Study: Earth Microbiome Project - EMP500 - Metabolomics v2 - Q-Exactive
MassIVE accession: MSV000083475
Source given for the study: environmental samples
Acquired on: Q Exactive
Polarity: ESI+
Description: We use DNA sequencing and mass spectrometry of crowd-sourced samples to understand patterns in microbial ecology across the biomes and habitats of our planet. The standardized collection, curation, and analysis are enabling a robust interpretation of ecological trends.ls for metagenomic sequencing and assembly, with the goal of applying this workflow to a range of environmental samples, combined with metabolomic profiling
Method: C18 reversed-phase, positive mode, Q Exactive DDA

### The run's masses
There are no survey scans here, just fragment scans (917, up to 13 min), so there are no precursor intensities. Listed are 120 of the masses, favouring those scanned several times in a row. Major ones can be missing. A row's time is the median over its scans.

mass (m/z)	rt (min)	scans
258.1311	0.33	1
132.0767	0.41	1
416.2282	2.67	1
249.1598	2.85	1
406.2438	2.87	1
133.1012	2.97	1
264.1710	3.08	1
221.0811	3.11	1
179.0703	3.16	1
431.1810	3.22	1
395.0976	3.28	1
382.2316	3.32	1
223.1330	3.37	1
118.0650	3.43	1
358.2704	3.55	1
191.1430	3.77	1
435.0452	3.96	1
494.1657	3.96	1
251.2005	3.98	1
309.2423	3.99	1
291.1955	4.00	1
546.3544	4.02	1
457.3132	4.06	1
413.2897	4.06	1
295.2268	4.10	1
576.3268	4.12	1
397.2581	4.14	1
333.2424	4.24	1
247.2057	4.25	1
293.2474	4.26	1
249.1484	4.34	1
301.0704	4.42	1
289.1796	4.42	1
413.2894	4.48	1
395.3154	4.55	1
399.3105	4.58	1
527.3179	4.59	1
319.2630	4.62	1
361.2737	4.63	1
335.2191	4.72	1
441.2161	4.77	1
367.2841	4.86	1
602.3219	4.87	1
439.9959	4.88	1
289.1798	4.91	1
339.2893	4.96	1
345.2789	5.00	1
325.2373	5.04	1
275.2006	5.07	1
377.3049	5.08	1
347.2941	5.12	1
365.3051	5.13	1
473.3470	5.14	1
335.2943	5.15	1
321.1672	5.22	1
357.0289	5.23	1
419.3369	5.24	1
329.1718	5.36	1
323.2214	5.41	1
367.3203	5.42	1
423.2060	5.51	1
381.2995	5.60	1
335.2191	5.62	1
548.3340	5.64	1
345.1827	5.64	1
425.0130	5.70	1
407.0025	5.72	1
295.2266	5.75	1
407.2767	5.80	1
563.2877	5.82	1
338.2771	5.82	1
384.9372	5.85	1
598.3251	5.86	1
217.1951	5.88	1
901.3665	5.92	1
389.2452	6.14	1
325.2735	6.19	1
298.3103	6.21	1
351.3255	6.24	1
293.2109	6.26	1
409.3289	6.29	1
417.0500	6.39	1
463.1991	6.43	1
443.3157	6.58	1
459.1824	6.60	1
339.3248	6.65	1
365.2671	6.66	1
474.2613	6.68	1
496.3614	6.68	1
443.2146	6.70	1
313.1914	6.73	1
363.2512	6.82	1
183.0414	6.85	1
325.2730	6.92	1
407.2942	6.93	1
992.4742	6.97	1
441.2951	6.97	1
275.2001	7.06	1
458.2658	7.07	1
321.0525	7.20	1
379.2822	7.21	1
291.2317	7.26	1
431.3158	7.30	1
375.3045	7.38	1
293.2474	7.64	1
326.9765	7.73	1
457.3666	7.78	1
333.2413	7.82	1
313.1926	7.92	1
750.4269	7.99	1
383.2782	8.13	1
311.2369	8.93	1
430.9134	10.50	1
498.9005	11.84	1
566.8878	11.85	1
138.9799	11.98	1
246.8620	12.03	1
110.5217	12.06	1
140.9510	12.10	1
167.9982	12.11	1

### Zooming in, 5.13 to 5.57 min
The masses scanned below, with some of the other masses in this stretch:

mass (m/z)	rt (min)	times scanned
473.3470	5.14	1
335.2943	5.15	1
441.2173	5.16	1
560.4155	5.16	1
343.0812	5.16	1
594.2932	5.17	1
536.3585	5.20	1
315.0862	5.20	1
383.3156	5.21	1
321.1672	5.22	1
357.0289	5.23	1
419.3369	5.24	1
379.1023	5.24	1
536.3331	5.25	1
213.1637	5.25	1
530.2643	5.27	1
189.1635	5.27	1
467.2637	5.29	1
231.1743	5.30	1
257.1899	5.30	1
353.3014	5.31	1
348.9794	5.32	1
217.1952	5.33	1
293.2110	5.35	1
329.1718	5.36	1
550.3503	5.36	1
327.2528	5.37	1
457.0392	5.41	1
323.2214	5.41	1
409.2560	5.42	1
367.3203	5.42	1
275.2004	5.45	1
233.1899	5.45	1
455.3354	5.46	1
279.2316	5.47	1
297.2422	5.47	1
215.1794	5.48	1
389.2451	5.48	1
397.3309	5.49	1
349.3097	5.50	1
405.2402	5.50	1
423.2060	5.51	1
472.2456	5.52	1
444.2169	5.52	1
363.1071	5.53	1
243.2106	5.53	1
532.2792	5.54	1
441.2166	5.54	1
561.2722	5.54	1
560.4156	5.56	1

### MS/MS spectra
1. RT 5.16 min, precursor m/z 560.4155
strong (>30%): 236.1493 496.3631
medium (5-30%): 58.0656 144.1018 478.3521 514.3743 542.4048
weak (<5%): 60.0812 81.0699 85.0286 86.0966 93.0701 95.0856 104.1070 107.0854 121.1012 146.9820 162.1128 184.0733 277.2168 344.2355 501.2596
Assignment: Formula C30H57NO8 ([M+H]+), rings plus double bonds: 3. No structure assigned.
Peaks: 542.4048 C30H56NO7+ (loss of H2O); 514.3743 C28H52NO7+ (loss of C2H6O); 496.3631 C28H50NO6+; 478.3521 C28H48NO5+; 236.1493 C10H22NO5+; 144.1018 C7H14NO2+; 104.1070 C5H14NO+; 58.0656 C3H8N+

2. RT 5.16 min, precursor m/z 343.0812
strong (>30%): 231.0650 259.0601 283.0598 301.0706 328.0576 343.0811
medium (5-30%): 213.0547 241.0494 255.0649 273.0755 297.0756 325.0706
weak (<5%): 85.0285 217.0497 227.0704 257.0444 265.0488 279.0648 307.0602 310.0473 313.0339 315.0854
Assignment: The ion is C18H15O7+. Confidence 1.00.
Peaks: 343.0811 C18H15O7+ (precursor); 328.0576 C17H12O7+•; 325.0706 C18H13O6+ (loss of H2O); 313.0339 C16H9O7+ (loss of C2H6); 301.0706 C16H13O6+ (loss of C2H2O); 297.0756 C17H13O5+ (loss of CH2O2); 283.0598 C16H11O5+ (loss of C2H4O2); 273.0755 C15H13O5+ (loss of C3H2O2); 259.0601 C14H11O5+ (loss of C4H4O2); 255.0649 C15H11O4+ (loss of C3H4O3); 241.0494 C14H9O4+ (loss of C4H6O3); 231.0650 C13H11O4+ (loss of C5H4O3); 217.0497 C12H9O4+ (loss of C6H6O3); 213.0547 C13H9O3+ (loss of C5H6O4)

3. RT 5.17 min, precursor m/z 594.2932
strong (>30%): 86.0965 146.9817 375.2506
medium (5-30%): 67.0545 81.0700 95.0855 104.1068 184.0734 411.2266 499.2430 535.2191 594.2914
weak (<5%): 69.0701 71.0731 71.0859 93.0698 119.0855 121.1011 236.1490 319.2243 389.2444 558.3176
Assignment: Precursor loses C3H9N to 535.2191. By mass alone: 104.1068 C5H14NO+, 95.0855 C7H11+, 86.0965 C5H12N+, 81.0700 C6H9+, 67.0545 C5H7+.

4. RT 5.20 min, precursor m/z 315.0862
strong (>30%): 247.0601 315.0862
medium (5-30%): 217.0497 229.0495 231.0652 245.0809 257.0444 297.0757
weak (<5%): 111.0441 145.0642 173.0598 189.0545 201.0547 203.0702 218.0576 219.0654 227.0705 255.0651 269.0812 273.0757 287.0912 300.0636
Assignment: The ion is C17H15O6+. Confidence 1.00.
Peaks: 315.0862 C17H15O6+ (precursor); 297.0757 C17H13O5+ (loss of H2O); 273.0757 C15H13O5+ (loss of C2H2O); 257.0444 C14H9O5+ (loss of C3H6O); 247.0601 C13H11O5+ (loss of C4H4O); 245.0809 C14H13O4+ (loss of C3H2O2); 231.0652 C13H11O4+ (loss of C4H4O2); 229.0495 C13H9O4+ (loss of C4H6O2); 217.0497 C12H9O4+ (loss of C5H6O2); 201.0547 C12H9O3+ (loss of C5H6O3)

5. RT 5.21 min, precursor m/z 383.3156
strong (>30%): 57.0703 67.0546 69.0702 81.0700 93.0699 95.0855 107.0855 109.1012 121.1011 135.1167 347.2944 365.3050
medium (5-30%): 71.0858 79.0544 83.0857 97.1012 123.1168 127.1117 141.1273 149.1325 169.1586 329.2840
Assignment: C23H43O4+; most likely C23H42O4 as [M+H]+. No structure assigned. Confidence 0.86.
Peaks: 365.3050 C23H41O3+ (loss of H2O); 347.2944 C23H39O2+ (loss of 2 H2O); 329.2840 C23H37O+ (loss of 3 H2O); 169.1586 C11H21O+; 149.1325 C11H17+; 141.1273 C9H17O+; 127.1117 C8H15O+; 109.1012 C8H13+; 107.0855 C8H11+; 97.1012 C7H13+; 95.0855 C7H11+; 93.0699 C7H9+; 83.0857 C6H11+; 81.0700 C6H9+; 79.0544 C6H7+; 71.0858 C5H11+; 69.0702 C5H9+; 67.0546 C5H7+; 57.0703 C4H9+

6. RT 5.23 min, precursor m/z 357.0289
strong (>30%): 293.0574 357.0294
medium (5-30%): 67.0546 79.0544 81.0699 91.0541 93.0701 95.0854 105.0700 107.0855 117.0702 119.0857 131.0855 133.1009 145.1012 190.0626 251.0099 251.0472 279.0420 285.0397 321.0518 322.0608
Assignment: Tentative composition C16H15Cl2O5+. Confidence 0.55.
Peaks: 357.0294 C16H15Cl2O5+ (precursor); 322.0608 C16H15ClO5+•; 321.0518 C16H14ClO5+ (loss of HCl); 293.0574 C15H14ClO4+ (loss of CHClO); 279.0420 C14H12ClO4+ (loss of C2H3ClO); 251.0472 C13H12ClO3+ (loss of C3H3ClO2); 251.0099 C12H8ClO4+ (loss of C4H7ClO); 190.0626 C11H10O3+•; 119.0857 C9H11+; 117.0702 C9H9+; 107.0855 C8H11+; 105.0700 C8H9+; 95.0854 C7H11+; 93.0701 C7H9+; 91.0541 C7H7+; 81.0699 C6H9+; 79.0544 C6H7+; 67.0546 C5H7+

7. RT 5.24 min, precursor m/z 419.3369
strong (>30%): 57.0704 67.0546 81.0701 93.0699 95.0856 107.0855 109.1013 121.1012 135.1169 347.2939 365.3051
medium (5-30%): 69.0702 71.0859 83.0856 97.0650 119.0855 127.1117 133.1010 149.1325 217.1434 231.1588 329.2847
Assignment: C23H47O6+; most likely C23H46O6 as [M+H]+. No structure assigned. Confidence 0.94.
Candidates for C23H46O6 [M+H]+, with the chance of each: 9,10,12,13-tetrahydroxytricosanoic acid, CCCCCCCCCCC(O)C(O)CC(O)C(O)CCCCCCCC(=O)O 0.11; CCCCCCCC(O)C(O)CCC(O)C(O)CCCCCCCCCC(=O)O (in silico) 0.07; not listed 0.82
Peaks: 365.3051 C23H41O3+ (loss of 3 H2O); 347.2939 C23H39O2+; 329.2847 C23H37O+; 231.1588 C12H23O4+ (loss of C11H24O2); 217.1434 C11H21O4+; 149.1325 C11H17+; 127.1117 C8H15O+; 119.0855 C9H11+; 109.1013 C8H13+; 107.0855 C8H11+; 97.0650 C6H9O+; 95.0856 C7H11+; 93.0699 C7H9+; 83.0856 C6H11+; 81.0701 C6H9+; 71.0859 C5H11+; 69.0702 C5H9+; 67.0546 C5H7+; 57.0704 C4H9+

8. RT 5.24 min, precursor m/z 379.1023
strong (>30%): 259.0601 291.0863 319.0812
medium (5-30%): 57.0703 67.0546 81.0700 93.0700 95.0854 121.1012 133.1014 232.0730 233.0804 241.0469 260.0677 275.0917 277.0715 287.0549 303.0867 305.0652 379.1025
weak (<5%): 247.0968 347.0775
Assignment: C18H19O9+; most likely C18H18O9 as [M+H]+. No structure assigned. Confidence 0.83.
Peaks: 379.1025 C18H19O9+ (precursor); 319.0812 C16H15O7+ (loss of C2H4O2); 305.0652 C15H13O7+ (loss of C3H6O2); 303.0867 C16H15O6+ (loss of C2H4O3); 291.0863 C15H15O6+ (loss of C3H4O3); 287.0549 C15H11O6+ (loss of C3H8O3); 277.0715 C14H13O6+ (loss of C4H6O3); 275.0917 C15H15O5+ (loss of C3H4O4); 260.0677 C14H12O5+•; 259.0601 C14H11O5+ (loss of C4H8O4); 247.0968 C14H15O4+ (loss of C4H4O5); 233.0804 C13H13O4+ (loss of C5H6O5); 95.0854 C7H11+; 93.0700 C7H9+; 81.0700 C6H9+; 67.0546 C5H7+; 57.0703 C4H9+

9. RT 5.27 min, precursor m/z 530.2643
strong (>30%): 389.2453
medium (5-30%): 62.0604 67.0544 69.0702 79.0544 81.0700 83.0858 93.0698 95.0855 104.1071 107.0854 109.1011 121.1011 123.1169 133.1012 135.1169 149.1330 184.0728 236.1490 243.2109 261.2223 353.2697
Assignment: Formula candidates: C24H46KNO7P+, score 0.27. Precursor loses C2H8NO4P to 389.2453. By mass alone: 109.1011 C8H13+, 107.0854 C8H11+, 104.1071 C5H14NO+, 95.0855 C7H11+, 93.0698 C7H9+, 83.0858 C6H11+, 81.0700 C6H9+, 79.0544 C6H7+, 69.0702 C5H9+, 67.0544 C5H7+, 62.0604 C2H8NO+.

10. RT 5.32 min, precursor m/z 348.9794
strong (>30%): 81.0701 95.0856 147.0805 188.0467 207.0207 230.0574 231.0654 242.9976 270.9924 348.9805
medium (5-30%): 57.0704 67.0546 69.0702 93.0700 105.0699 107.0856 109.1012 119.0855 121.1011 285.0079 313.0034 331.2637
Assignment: Precursor loses HCl to 313.0034. By mass alone: 119.0855 C9H11+, 109.1012 C8H13+, 107.0856 C8H11+, 105.0699 C8H9+, 95.0856 C7H11+, 93.0700 C7H9+, 81.0701 C6H9+, 69.0702 C5H9+, 67.0546 C5H7+, 57.0704 C4H9+.

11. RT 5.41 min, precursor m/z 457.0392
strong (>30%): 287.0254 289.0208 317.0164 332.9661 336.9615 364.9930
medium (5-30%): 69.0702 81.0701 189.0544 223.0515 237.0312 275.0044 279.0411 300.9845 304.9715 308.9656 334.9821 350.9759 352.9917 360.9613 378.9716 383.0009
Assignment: By mass alone: 81.0701 C6H9+, 69.0702 C5H9+.

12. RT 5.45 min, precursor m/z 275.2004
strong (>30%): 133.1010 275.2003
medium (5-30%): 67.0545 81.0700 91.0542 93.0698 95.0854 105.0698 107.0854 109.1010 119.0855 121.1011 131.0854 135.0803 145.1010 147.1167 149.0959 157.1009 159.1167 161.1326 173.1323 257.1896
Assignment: The ion is C18H27O2+. Confidence 1.00. Class: Fatty Acyls.
Peaks: 275.2003 C18H27O2+ (precursor); 257.1896 C18H25O+ (loss of H2O); 173.1323 C13H17+ (loss of C5H10O2); 161.1326 C12H17+ (loss of C6H10O2); 159.1167 C12H15+ (loss of C6H12O2); 157.1009 C12H13+ (loss of C6H14O2); 149.0959 C10H13O+ (loss of C8H14O); 135.0803 C9H11O+ (loss of C9H16O); 119.0855 C9H11+ (loss of C9H16O2); 109.1010 C8H13+ (loss of C10H14O2); 107.0854 C8H11+ (loss of C10H16O2); 105.0698 C8H9+ (loss of C10H18O2); 95.0854 C7H11+ (loss of C11H16O2); 93.0698 C7H9+ (loss of C11H18O2); 91.0542 C7H7+ (loss of C11H20O2); 81.0700 C6H9+ (loss of C12H18O2); 67.0545 C5H7+

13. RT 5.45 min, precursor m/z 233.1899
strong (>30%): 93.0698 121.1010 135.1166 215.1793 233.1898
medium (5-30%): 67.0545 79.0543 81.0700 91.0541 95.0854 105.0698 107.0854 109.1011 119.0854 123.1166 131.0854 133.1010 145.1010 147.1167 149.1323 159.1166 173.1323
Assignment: The ion is C16H25O+. Confidence 1.00.
Peaks: 233.1898 C16H25O+ (precursor); 215.1793 C16H23+ (loss of H2O); 173.1323 C13H17+ (loss of C3H8O); 159.1166 C12H15+ (loss of C4H10O); 149.1323 C11H17+ (loss of C5H8O); 119.0854 C9H11+ (loss of C7H14O); 109.1011 C8H13+ (loss of C8H12O); 107.0854 C8H11+ (loss of C8H14O); 105.0698 C8H9+ (loss of C8H16O); 95.0854 C7H11+ (loss of C9H14O); 93.0698 C7H9+ (loss of C9H16O); 91.0541 C7H7+ (loss of C9H18O); 81.0700 C6H9+ (loss of C10H16O); 79.0543 C6H7+ (loss of C10H18O); 67.0545 C5H7+ (loss of C11H18O)

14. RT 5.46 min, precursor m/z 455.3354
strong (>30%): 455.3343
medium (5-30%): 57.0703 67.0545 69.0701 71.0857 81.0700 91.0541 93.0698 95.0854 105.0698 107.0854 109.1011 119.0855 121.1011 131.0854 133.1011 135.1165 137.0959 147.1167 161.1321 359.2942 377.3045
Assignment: Ion C26H47O6+; neutral C26H46O6, RDBE 4; structure open.
Peaks: 455.3343 C26H47O6+ (precursor); 377.3045 C24H41O3+ (loss of C2H6O3); 359.2942 C24H39O2+; 161.1321 C12H17+; 137.0959 C9H13O+; 119.0855 C9H11+; 109.1011 C8H13+; 107.0854 C8H11+; 105.0698 C8H9+; 95.0854 C7H11+; 93.0698 C7H9+; 91.0541 C7H7+; 81.0700 C6H9+; 71.0857 C5H11+; 69.0701 C5H9+; 67.0545 C5H7+; 57.0703 C4H9+

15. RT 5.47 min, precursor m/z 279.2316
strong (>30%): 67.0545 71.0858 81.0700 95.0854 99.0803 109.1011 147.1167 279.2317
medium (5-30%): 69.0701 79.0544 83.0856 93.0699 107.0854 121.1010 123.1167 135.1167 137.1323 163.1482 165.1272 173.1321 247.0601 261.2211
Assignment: The ion is C18H31O2+. Confidence 1.00. Class: Fatty Acyls.
Peaks: 279.2317 C18H31O2+ (precursor); 261.2211 C18H29O+ (loss of H2O); 165.1272 C11H17O+ (loss of C7H14O); 163.1482 C12H19+ (loss of C6H12O2); 137.1323 C10H17+ (loss of C8H14O2); 109.1011 C8H13+ (loss of C10H18O2); 107.0854 C8H11+ (loss of C10H20O2); 99.0803 C6H11O+ (loss of C12H20O); 95.0854 C7H11+ (loss of C11H20O2); 93.0699 C7H9+ (loss of C11H22O2); 83.0856 C6H11+ (loss of C12H20O2); 81.0700 C6H9+ (loss of C12H22O2); 79.0544 C6H7+; 71.0858 C5H11+; 69.0701 C5H9+; 67.0545 C5H7+

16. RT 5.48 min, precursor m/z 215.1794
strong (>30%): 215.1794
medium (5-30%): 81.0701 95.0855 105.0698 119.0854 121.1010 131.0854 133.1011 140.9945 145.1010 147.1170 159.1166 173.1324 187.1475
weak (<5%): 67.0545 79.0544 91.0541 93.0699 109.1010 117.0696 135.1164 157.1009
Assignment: The ion is C16H23+. Confidence 1.00.
Peaks: 215.1794 C16H23+ (precursor); 187.1475 C14H19+ (loss of C2H4); 173.1324 C13H17+ (loss of C3H6); 159.1166 C12H15+ (loss of C4H8); 157.1009 C12H13+ (loss of C4H10); 119.0854 C9H11+ (loss of C7H12); 117.0696 C9H9+ (loss of C7H14); 109.1010 C8H13+ (loss of C8H10); 105.0698 C8H9+ (loss of C8H14); 95.0855 C7H11+ (loss of C9H12); 93.0699 C7H9+ (loss of C9H14); 91.0541 C7H7+ (loss of C9H16); 81.0701 C6H9+ (loss of C10H14); 79.0544 C6H7+ (loss of C10H16); 67.0545 C5H7+ (loss of C11H16)

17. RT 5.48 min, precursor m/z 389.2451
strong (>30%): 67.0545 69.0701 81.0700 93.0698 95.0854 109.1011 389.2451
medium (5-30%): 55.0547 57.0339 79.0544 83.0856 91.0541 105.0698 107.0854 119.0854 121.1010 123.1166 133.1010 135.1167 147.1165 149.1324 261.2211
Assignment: Formula C22H38O3 ([M+K]+), rings plus double bonds: 4. No structure assigned.
Peaks: 389.2451 C22H38KO3+ (precursor); 261.2211 C18H29O+ (loss of C4H9KO2); 149.1324 C11H17+; 119.0854 C9H11+; 109.1011 C8H13+; 107.0854 C8H11+; 105.0698 C8H9+; 95.0854 C7H11+; 93.0698 C7H9+; 91.0541 C7H7+; 83.0856 C6H11+; 81.0700 C6H9+; 79.0544 C6H7+; 69.0701 C5H9+; 67.0545 C5H7+; 57.0339 C3H5O+; 55.0547 C4H7+

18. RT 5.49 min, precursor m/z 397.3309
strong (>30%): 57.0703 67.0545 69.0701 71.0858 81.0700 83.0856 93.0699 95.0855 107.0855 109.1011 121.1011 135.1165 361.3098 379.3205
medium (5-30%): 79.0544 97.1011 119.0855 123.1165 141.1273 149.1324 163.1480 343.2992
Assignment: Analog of FA 22:1; mass difference +58.0055, +C2H2O2. Likely C24H44O4, observed as [M+H]+. The formula is firmer than the structure.
Peaks: 379.3205 C24H43O3+ (loss of H2O); 361.3098 C24H41O2+ (loss of 2 H2O); 163.1480 C12H19+; 149.1324 C11H17+; 109.1011 C8H13+; 107.0855 C8H11+; 97.1011 C7H13+; 95.0855 C7H11+; 93.0699 C7H9+; 83.0856 C6H11+; 81.0700 C6H9+; 79.0544 C6H7+; 71.0858 C5H11+; 69.0701 C5H9+; 67.0545 C5H7+; 57.0703 C4H9+

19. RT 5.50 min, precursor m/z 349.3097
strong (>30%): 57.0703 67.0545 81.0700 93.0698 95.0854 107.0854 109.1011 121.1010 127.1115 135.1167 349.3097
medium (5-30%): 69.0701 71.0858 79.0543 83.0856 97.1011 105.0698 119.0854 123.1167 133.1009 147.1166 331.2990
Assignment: The ion is C23H41O2+. Confidence 1.00.
Peaks: 349.3097 C23H41O2+ (precursor); 331.2990 C23H39O+ (loss of H2O); 127.1115 C8H15O+; 119.0854 C9H11+; 109.1011 C8H13+; 107.0854 C8H11+; 105.0698 C8H9+; 97.1011 C7H13+; 95.0854 C7H11+; 93.0698 C7H9+; 83.0856 C6H11+; 81.0700 C6H9+; 79.0543 C6H7+; 71.0858 C5H11+; 69.0701 C5H9+; 67.0545 C5H7+; 57.0703 C4H9+

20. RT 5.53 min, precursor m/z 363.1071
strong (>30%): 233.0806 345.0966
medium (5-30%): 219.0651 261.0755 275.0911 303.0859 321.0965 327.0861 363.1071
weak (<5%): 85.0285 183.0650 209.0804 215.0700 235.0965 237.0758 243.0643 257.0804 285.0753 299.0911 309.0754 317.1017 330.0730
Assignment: C18H19O8+; most likely C18H18O8 as [M+H]+. No structure assigned. Confidence 1.00. Class: Benzene and substituted derivatives.
Candidates for C18H18O8 [M+H]+, with the chance of each: CC(=O)C1=C(O)C(C)(c2c(O)c(C)c(O)c(C(C)=O)c2O)C(=O)C=C1O 0.13; CC(=O)c1c(O)c(C)c(O)c2c1OC1(O)CC(=O)C(C(C)=O)C(=O)C21C (in silico) 0.12; not listed 0.75
Peaks: 363.1071 C18H19O8+ (precursor); 345.0966 C18H17O7+ (loss of H2O); 327.0861 C18H15O6+ (loss of 2 H2O); 321.0965 C16H17O7+ (loss of C2H2O); 303.0859 C16H15O6+ (loss of C2H4O2); 285.0753 C16H13O5+ (loss of C2H6O3); 275.0911 C15H15O5+ (loss of C3H4O3); 261.0755 C14H13O5+ (loss of C4H6O3); 237.0758 C12H13O5+ (loss of C6H6O3); 233.0806 C13H13O4+ (loss of C5H6O4); 219.0651 C12H11O4+ (loss of C6H8O4)

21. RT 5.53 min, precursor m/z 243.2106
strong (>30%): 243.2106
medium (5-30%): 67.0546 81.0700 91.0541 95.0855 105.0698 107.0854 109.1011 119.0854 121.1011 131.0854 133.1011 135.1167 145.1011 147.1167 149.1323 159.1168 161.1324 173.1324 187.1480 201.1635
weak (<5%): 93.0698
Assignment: The ion is C18H27+. Confidence 1.00.
Peaks: 243.2106 C18H27+ (precursor); 201.1635 C15H21+ (loss of C3H6); 187.1480 C14H19+ (loss of C4H8); 173.1324 C13H17+ (loss of C5H10); 161.1324 C12H17+ (loss of C6H10); 159.1168 C12H15+ (loss of C6H12); 149.1323 C11H17+ (loss of C7H10); 119.0854 C9H11+ (loss of C9H16); 109.1011 C8H13+ (loss of C10H14); 107.0854 C8H11+ (loss of C10H16); 105.0698 C8H9+ (loss of C10H18); 95.0855 C7H11+ (loss of C11H16); 93.0698 C7H9+ (loss of C11H18); 91.0541 C7H7+ (loss of C11H20); 81.0700 C6H9+ (loss of C12H18); 67.0546 C5H7+ (loss of C13H20)

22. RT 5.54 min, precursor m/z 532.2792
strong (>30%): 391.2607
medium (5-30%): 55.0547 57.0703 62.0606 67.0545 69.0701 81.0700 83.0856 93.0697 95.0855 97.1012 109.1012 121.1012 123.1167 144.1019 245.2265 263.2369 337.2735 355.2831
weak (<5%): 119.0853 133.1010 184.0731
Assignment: Formula candidates: C22H48NO9P2+, score 0.09. Precursor loses C2H8NO4P to 391.2607. By mass alone: 144.1019 C7H14NO2+, 109.1012 C8H13+, 97.1012 C7H13+, 95.0855 C7H11+, 93.0697 C7H9+, 83.0856 C6H11+, 81.0700 C6H9+, 69.0701 C5H9+, 67.0545 C5H7+, 57.0703 C4H9+, 55.0547 C4H7+.

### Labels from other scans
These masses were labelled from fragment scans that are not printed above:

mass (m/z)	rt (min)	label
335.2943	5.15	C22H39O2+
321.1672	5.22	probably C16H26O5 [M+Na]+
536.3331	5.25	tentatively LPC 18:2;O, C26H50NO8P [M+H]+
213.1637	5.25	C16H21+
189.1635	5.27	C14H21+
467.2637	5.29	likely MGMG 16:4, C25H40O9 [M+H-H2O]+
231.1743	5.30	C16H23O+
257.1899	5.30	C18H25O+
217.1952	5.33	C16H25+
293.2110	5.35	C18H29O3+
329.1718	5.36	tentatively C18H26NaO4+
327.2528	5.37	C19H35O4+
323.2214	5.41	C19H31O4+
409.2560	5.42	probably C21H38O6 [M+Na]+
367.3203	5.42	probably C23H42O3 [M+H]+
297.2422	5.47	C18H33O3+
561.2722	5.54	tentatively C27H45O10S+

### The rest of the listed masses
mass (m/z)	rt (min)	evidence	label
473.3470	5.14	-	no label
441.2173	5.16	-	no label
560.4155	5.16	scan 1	probably C30H57NO8 [M+H]+
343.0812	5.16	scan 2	C18H15O7+
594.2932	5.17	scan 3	no label
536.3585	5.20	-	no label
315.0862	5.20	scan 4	C17H15O6+
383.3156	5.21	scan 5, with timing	probably [M+H-2H2O]+ of the molecule that gives 419.3369 (C23H46O6)
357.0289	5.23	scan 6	tentatively C16H15Cl2O5+
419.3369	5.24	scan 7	probably C23H46O6 [M+H]+
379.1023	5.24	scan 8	probably C18H18O9 [M+H]+
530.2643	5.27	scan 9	no label
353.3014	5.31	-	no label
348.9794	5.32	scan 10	no label
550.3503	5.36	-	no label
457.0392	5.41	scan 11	no label
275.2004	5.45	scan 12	C18H27O2+
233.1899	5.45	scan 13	C16H25O+
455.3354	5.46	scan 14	C26H47O6+
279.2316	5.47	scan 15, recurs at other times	C18H31O2+ (perhaps background, or a peak's tail)
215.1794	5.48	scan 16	C16H23+
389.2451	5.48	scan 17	probably C22H38O3 [M+K]+
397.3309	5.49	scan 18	probably C24H44O4 [M+H]+
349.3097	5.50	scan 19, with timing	probably [M+H-H2O]+ of the molecule that gives 367.3203 (C23H42O3)
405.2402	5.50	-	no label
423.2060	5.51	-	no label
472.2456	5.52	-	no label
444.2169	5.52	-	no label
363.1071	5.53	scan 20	probably C18H18O8 [M+H]+
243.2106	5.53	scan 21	C18H27+
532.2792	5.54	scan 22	no label
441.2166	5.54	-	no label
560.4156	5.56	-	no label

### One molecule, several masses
- At 5.24 min, 2 masses probably come from one molecule, C23H46O6: 419.3369 [M+H]+ and 383.3156 [M+H-2H2O]+.
- At 5.42 min, 2 masses probably come from one molecule, C23H42O3: 367.3203 [M+H]+ and 349.3097 [M+H-H2O]+.